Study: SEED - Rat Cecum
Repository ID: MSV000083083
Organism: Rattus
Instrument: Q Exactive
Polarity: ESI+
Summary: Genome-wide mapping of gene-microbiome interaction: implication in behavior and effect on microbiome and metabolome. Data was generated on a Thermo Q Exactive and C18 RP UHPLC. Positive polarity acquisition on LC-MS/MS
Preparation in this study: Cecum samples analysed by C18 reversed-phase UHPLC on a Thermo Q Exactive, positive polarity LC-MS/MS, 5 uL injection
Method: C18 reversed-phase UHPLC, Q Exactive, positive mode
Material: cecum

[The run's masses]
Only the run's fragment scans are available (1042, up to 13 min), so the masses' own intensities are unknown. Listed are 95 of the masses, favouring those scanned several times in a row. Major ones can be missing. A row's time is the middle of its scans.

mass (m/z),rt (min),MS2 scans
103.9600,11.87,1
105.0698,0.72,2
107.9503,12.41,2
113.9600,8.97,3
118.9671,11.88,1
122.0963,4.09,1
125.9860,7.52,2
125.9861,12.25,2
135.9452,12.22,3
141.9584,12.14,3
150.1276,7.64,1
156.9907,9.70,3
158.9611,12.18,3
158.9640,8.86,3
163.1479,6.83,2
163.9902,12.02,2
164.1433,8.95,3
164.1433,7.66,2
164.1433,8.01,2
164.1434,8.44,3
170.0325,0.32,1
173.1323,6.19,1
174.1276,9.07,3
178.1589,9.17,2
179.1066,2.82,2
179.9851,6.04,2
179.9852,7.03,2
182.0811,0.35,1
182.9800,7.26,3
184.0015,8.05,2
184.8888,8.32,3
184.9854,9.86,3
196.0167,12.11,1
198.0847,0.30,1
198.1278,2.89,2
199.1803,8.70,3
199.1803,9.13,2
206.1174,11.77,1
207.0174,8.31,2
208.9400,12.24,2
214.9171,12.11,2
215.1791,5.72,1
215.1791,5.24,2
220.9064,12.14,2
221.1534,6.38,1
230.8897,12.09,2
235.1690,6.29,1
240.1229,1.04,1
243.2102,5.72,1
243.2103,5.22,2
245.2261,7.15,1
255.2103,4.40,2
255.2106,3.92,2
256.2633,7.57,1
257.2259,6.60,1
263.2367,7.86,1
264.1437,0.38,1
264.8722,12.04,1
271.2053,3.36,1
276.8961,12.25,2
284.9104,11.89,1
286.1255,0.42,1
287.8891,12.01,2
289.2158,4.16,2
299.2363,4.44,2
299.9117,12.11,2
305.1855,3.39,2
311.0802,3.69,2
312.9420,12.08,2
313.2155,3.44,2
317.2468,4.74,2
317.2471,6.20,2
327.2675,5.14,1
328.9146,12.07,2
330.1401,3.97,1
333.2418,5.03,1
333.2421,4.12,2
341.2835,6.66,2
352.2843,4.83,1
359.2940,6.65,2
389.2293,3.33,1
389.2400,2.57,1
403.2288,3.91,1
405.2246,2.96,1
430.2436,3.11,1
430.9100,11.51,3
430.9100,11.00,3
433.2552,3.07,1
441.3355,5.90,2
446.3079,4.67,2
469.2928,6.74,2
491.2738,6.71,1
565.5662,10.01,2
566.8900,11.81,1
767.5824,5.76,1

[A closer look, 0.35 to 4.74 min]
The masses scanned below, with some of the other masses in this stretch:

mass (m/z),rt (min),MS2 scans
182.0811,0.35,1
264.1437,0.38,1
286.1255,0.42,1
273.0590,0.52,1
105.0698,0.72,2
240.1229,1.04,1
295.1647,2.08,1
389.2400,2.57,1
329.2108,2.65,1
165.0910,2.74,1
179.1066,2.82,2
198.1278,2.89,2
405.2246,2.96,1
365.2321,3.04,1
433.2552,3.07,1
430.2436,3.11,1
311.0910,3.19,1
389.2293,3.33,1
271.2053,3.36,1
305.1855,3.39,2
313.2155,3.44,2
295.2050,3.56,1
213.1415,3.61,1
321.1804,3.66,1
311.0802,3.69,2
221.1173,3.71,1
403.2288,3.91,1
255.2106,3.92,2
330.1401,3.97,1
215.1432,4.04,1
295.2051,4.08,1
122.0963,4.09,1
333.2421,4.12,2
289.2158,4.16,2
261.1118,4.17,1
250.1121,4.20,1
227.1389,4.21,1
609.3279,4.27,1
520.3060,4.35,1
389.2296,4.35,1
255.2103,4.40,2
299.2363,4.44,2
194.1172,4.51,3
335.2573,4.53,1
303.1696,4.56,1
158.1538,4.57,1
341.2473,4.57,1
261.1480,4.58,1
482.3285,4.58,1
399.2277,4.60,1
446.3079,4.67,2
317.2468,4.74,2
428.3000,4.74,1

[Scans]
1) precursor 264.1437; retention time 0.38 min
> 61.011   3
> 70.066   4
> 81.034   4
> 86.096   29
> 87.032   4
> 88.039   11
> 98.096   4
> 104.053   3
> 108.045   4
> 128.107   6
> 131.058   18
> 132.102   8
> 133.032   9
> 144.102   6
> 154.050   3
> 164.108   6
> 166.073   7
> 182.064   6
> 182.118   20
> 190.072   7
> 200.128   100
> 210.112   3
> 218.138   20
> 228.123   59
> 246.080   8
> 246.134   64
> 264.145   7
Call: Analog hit: a known compound | CC(C)CC(NC(C=O)C(O)C(O)C(O)CO)C(=O)O | [M+H]+ | delta -30.0106 | -CH2O. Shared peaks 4, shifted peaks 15. That gives C11H21NO6 ([M+H]+). The formula is firmer than the structure.
Peaks:
- 264.145 C11H22NO6+ precursor
- 246.134 C11H20NO5+ (loss of H2O)
- 228.123 C11H18NO4+ (loss of 2 H2O)
- 218.138 C10H20NO4+ (loss of CH2O2)
- 210.112 C11H16NO3+ (loss of 3 H2O)
- 200.128 C10H18NO3+ (loss of CH2O2 + H2O)
- 190.072 C7H12NO5+ (loss of C4H10O)
- 182.118 C10H16NO2+
- 164.108 C10H14NO+
- 144.102 C7H14NO2+
- 132.102 C6H14NO2+
- 128.107 C7H14NO+
- 98.096 C6H12N+
- 88.039 C3H6NO2+
- 86.096 C5H12N+

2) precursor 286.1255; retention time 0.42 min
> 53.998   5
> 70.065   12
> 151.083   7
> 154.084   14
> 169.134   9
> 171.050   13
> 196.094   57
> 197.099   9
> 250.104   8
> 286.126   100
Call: Appears at about the same time as scan 1, and together they fit one molecule, C11H21NO6, as [M+H]+ there and [M+Na]+ here. That would make the ion C11H21NNaO6+.
Peaks:
- 286.126 C11H21NNaO6+ precursor
- 196.094 C8H15NNaO3+ (loss of C3H6O3)
- 154.084 C6H13NNaO2+
- 70.065 C4H8N+
- 53.998 C2NO+

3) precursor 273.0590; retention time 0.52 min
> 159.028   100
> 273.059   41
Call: Ion formula C10H10N4NaO4+; adduct and structure open. This ion alone may not settle the call. (p = 0.94).
Peaks:
- 273.059 C10H10N4NaO4+ precursor
- 159.028 C5H4N4NaO+

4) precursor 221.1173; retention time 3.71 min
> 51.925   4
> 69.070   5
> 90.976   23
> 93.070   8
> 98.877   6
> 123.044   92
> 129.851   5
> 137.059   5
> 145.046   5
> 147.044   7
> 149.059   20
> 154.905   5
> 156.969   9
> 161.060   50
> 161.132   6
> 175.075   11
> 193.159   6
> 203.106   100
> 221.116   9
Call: Ion formula C13H17O3+; adduct and structure open. (p = 0.99).
Peaks:
- 221.116 C13H17O3+ precursor
- 203.106 C13H15O2+ (loss of H2O)
- 175.075 C11H11O2+ (loss of C2H6O)
- 161.060 C10H9O2+ (loss of C3H8O)
- 149.059 C9H9O2+ (loss of C4H8O)
- 147.044 C9H7O2+ (loss of C4H10O)
- 137.059 C8H9O2+ (loss of C5H8O)
- 123.044 C7H7O2+ (loss of C6H10O)
- 93.070 C7H9+
- 69.070 C5H9+

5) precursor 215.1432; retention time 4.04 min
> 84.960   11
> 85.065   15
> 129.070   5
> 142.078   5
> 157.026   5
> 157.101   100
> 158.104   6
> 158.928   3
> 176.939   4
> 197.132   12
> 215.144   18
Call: Ion formula C15H19O+; adduct and structure open. (p = 1.00).
Peaks:
- 215.144 C15H19O+ precursor
- 197.132 C15H17+ (loss of H2O)
- 157.101 C12H13+ (loss of C3H6O)
- 129.070 C10H9+ (loss of C5H10O)
- 85.065 C5H9O+

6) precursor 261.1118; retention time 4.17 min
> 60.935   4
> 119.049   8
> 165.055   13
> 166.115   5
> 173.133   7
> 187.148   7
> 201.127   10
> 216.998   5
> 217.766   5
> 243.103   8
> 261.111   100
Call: Ion formula C15H17O4+; adduct and structure open. (p = 0.97).
Peaks:
- 261.111 C15H17O4+ precursor
- 173.133 C13H17+ (loss of C2O4)
- 165.055 C9H9O3+ (loss of C6H8O)
- 119.049 C8H7O+

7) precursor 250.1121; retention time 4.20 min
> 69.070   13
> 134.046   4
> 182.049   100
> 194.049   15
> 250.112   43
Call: Tentatively N-(3-methylbut-2-enyl)-2-methylsulfanyl-7H-purin-6-amine, CSc1nc(NCC=C(C)C)c2[nH]cnc2n1 (C11H15N5S, [M+H]+). (p = 0.62).
Peaks:
- 250.112 C11H16N5S+ precursor
- 194.049 C7H8N5S+ (loss of C4H8)
- 182.049 C6H8N5S+ (loss of C5H8)
- 69.070 C5H9+
Candidates for C11H15N5S [M+H]+, with the chance of each:
- 62% N-(3-methylbut-2-enyl)-2-methylsulfanyl-7H-purin-6-amine, CSc1nc(NCC=C(C)C)c2[nH]cnc2n1
- 38% something else

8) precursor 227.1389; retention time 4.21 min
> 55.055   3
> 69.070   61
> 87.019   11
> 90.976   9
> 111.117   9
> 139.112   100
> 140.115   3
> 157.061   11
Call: Tentatively pentobarbital, CCCC(C)C1(CC)C(=O)NC(=O)NC1=O (C11H18N2O3, [M+H]+). (p = 0.66). Likely class: Diazines.
Peaks:
- 157.061 C6H9N2O3+ (loss of C5H10)
- 139.112 C9H15O+ (loss of C2H4N2O2)
- 111.117 C8H15+
- 87.019 C2H3N2O2+
- 69.070 C5H9+
Candidates for C11H18N2O3 [M+H]+, with the chance of each:
- 66% pentobarbital, CCCC(C)C1(CC)C(=O)NC(=O)NC1=O
- 20% Amobarbital, CCC1(CCC(C)C)C(=O)N=C(O)NC1=O
- 14% something else

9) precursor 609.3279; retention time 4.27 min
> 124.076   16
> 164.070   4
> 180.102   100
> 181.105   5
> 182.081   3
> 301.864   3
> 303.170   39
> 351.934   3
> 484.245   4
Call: Likely formula C33H44N4O7 ([M+H]+, ion C33H45N4O7+). (p = 0.86).
Peaks:
- 303.170 C17H23N2O3+
- 180.102 C10H14NO2+
- 164.070 C9H10NO2+
- 124.076 C7H10NO+

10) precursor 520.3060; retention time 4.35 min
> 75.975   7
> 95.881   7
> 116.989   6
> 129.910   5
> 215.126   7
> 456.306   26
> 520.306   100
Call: Best ion formula, uncertain: C27H47NNaO5S+.

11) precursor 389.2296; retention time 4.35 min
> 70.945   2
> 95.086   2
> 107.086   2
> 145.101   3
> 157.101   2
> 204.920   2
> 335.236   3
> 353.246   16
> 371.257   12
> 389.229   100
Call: Best ion formula, uncertain: C21H34NaO5+. A better scan would help confirm this.

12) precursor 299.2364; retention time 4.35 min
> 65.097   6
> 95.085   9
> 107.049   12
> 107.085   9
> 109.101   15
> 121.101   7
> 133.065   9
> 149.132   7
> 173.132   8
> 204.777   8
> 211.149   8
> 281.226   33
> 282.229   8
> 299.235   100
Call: Ion formula C21H31O+; adduct and structure open. (p = 0.98).
Peaks:
- 299.235 C21H31O+ precursor
- 281.226 C21H29+ (loss of H2O)
- 211.149 C16H19+ (loss of C5H12O)
- 173.132 C13H17+
- 149.132 C11H17+
- 133.065 C9H9O+
- 121.101 C9H13+
- 109.101 C8H13+
- 107.085 C8H11+
- 107.049 C7H7O+
- 95.085 C7H11+

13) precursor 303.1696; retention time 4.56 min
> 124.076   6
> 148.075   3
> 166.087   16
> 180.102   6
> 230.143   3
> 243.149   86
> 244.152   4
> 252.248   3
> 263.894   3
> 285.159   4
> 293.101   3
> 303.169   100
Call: [M+H]+ of C17H22N2O3; a weak lead is CCC1=C(C)C(=O)NC1=Cc1[nH]c(C)c(CCC(=O)O)c1C or something close to it. (p = 0.52).
Peaks:
- 303.169 C17H23N2O3+ precursor
- 285.159 C17H21N2O2+ (loss of H2O)
- 243.149 C15H19N2O+ (loss of C2H4O2)
- 180.102 C10H14NO2+
- 148.075 C9H10NO+
- 124.076 C7H10NO+
Candidates for C17H22N2O3 [M+H]+, with the chance of each:
- 29% CCC1=C(C)C(=O)NC1=Cc1[nH]c(C)c(CCC(=O)O)c1C
- 5% CCC1=C(CC)C(=Cc2[nH]cc(CCC(=O)O)c2C)NC1=O
- 4% CCC1=C(C)C(=O)NC1=Cc1cc(C)c(CCCC(=O)O)[nH]1
- 62% something else

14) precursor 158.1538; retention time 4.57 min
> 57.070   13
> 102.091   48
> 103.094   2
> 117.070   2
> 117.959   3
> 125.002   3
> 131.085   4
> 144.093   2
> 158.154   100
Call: Likely formula C9H19NO ([M+H]+, ion C9H20NO+). A better scan would help confirm this. (p = 0.93).
Peaks:
- 158.154 C9H20NO+ precursor
- 102.091 C5H12NO+ (loss of C4H8)
- 57.070 C4H9+

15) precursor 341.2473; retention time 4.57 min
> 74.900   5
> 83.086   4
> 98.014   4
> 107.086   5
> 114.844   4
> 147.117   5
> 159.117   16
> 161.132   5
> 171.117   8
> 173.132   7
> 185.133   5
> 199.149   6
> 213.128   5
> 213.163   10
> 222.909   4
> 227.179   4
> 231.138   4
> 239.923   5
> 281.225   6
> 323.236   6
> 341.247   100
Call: Likely formula C23H36O4 ([M+H-2H2O]+, ion C23H33O2+). (p = 0.85).
Peaks:
- 341.247 C23H33O2+ precursor
- 323.236 C23H31O+ (loss of H2O)
- 281.225 C21H29+ (loss of C2H4O2)
- 231.138 C15H19O2+
- 227.179 C17H23+
- 213.163 C16H21+
- 185.133 C14H17+
- 173.132 C13H17+
- 171.117 C13H15+
- 161.132 C12H17+
- 159.117 C12H15+
- 147.117 C11H15+
- 107.086 C8H11+
- 83.086 C6H11+
Candidates for C23H36O4 [M+H-2H2O]+, with the chance of each:
- 8% CC(CC(=O)O)C1CCC2C3C=CC4CC(O)CCC4(C)C3CC(O)C12C
- 5% CC(CC(=O)O)C1C=CC2C3C(O)CC4CC(O)CCC4(C)C3CCC12C (in silico)
- 87% something else

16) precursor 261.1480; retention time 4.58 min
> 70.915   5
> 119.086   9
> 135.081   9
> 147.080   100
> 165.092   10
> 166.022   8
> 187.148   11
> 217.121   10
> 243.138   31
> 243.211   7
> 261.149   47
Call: Ion formula C16H21O3+; adduct and structure open. (p = 1.00).
Peaks:
- 261.149 C16H21O3+ precursor
- 243.138 C16H19O2+ (loss of H2O)
- 217.121 C14H17O2+ (loss of C2H4O)
- 187.148 C14H19+ (loss of C2H2O3)
- 165.092 C10H13O2+ (loss of C6H8O)
- 147.080 C10H11O+
- 135.081 C9H11O+
- 119.086 C9H11+

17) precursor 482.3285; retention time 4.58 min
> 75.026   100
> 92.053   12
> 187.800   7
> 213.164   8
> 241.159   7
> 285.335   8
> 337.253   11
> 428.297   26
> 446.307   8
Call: [M+H]+ of C27H47NO4S; a weak lead is CSCCNC(=O)CCC(C)C1CCC2C3C(O)C(O)C4CC(O)CCC4(C)C3CCC12C or something close to it. (p = 0.51). Likely class: Steroids and steroid derivatives.
Peaks:
- 446.307 C27H44NO2S+ (loss of 2 H2O)
- 428.297 C27H42NOS+ (loss of 3 H2O)
- 337.253 C24H33O+
- 241.159 C17H21O+
- 213.164 C16H21+
- 92.053 C3H10NS+
- 75.026 C3H7S+
Candidates for C27H47NO4S [M+H]+, with the chance of each:
- 41% CSCCNC(=O)CCC(C)C1CCC2C3C(O)C(O)C4CC(O)CCC4(C)C3CCC12C
- 23% CSCCNC(=O)CCC(C)C1CCC2C3C(O)CC4CC(O)CCC4(C)C3CC(O)C12C
- 36% something else

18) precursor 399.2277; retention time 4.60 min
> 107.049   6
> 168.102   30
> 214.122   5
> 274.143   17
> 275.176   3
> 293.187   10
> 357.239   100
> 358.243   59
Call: Best ion formula, uncertain: C23H31N2O4+. A better scan would help confirm this. Much of the strong signal is not assigned to this ion.

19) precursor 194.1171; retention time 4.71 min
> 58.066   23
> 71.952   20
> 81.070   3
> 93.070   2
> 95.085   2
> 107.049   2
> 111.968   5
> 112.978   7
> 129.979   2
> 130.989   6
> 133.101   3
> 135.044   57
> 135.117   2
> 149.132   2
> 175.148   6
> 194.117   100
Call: Likely formula C11H16NO2 ([M]+, ion C11H16NO2+). (p = 0.80).
Peaks:
- 194.117 C11H16NO2+ precursor
- 135.117 C10H15+ (loss of CHNO2)
- 135.044 C8H7O2+ (loss of C3H9N)
- 133.101 C10H13+ (loss of CH3NO2)
- 95.085 C7H11+ (loss of C4H5NO2)
- 81.070 C6H9+
- 58.066 C3H8N+
Candidates for C11H16NO2 [M]+, with the chance of each:
- 48% (4-carboxyphenyl)methyl-trimethylazanium, C[N+](C)(C)Cc1ccc(C(=O)O)cc1
- 3% (3-carboxyphenyl)methyl-trimethylazanium, C[N+](C)(C)Cc1cccc(C(=O)O)c1
- 49% something else

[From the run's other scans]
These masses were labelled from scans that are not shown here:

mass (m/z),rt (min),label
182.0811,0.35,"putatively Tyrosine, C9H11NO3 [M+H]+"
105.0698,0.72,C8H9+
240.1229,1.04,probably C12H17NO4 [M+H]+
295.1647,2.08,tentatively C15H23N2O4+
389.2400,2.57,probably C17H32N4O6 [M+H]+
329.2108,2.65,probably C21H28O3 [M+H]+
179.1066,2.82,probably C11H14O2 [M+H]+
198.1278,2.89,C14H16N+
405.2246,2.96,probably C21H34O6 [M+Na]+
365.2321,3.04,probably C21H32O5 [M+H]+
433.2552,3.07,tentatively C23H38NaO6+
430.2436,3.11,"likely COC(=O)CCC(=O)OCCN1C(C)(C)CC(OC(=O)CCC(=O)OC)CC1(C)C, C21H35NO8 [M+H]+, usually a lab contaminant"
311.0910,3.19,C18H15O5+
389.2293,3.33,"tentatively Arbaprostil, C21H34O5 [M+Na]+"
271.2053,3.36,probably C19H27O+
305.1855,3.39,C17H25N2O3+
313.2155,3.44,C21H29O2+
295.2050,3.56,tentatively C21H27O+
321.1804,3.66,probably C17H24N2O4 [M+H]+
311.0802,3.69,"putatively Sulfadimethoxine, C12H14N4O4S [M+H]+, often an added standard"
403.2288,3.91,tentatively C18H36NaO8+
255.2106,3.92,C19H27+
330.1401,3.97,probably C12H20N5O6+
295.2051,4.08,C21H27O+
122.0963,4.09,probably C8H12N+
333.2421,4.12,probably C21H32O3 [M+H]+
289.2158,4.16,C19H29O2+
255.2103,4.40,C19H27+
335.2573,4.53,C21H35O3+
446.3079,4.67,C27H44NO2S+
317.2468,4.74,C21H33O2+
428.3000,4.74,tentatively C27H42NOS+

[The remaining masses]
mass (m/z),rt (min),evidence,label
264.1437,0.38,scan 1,probably C11H21NO6 [M+H]+
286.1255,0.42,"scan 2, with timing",probably [M+Na]+ of the molecule that gives 264.1437 (C11H21NO6)
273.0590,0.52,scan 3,probably C10H10N4NaO4+
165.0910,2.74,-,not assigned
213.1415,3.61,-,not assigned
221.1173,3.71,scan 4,C13H17O3+
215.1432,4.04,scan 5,C15H19O+
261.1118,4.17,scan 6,C15H17O4+
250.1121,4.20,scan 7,"tentatively N-(3-methylbut-2-enyl)-2-methylsulfanyl-7H-purin-6-amine, C11H15N5S [M+H]+"
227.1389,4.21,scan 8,"tentatively pentobarbital, C11H18N2O3 [M+H]+"
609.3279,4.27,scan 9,probably C33H44N4O7 [M+H]+
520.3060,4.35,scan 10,tentatively C27H47NNaO5S+
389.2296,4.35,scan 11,tentatively C21H34NaO5+
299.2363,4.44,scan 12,C21H31O+
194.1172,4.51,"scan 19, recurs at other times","probably C11H16NO2 [M]+ (perhaps background, or a peak's tail)"
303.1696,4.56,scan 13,"tentatively CCC1=C(C)C(=O)NC1=Cc1[nH]c(C)c(CCC(=O)O)c1C or an isomer, C17H22N2O3 [M+H]+"
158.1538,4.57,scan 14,probably C9H19NO [M+H]+
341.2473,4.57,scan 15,probably C23H36O4 [M+H-2H2O]+
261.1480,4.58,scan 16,C16H21O3+
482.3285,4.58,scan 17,"tentatively CSCCNC(=O)CCC(C)C1CCC2C3C(O)C(O)C4CC(O)CCC4(C)C3CCC12C or an isomer, C27H47NO4S [M+H]+"
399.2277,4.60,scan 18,tentatively C23H31N2O4+ (the spectrum may be mixed)

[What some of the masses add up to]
- At 0.38 min, 2 masses probably come from one molecule, C11H21NO6: 264.1437 [M+H]+ and 286.1255 [M+Na]+.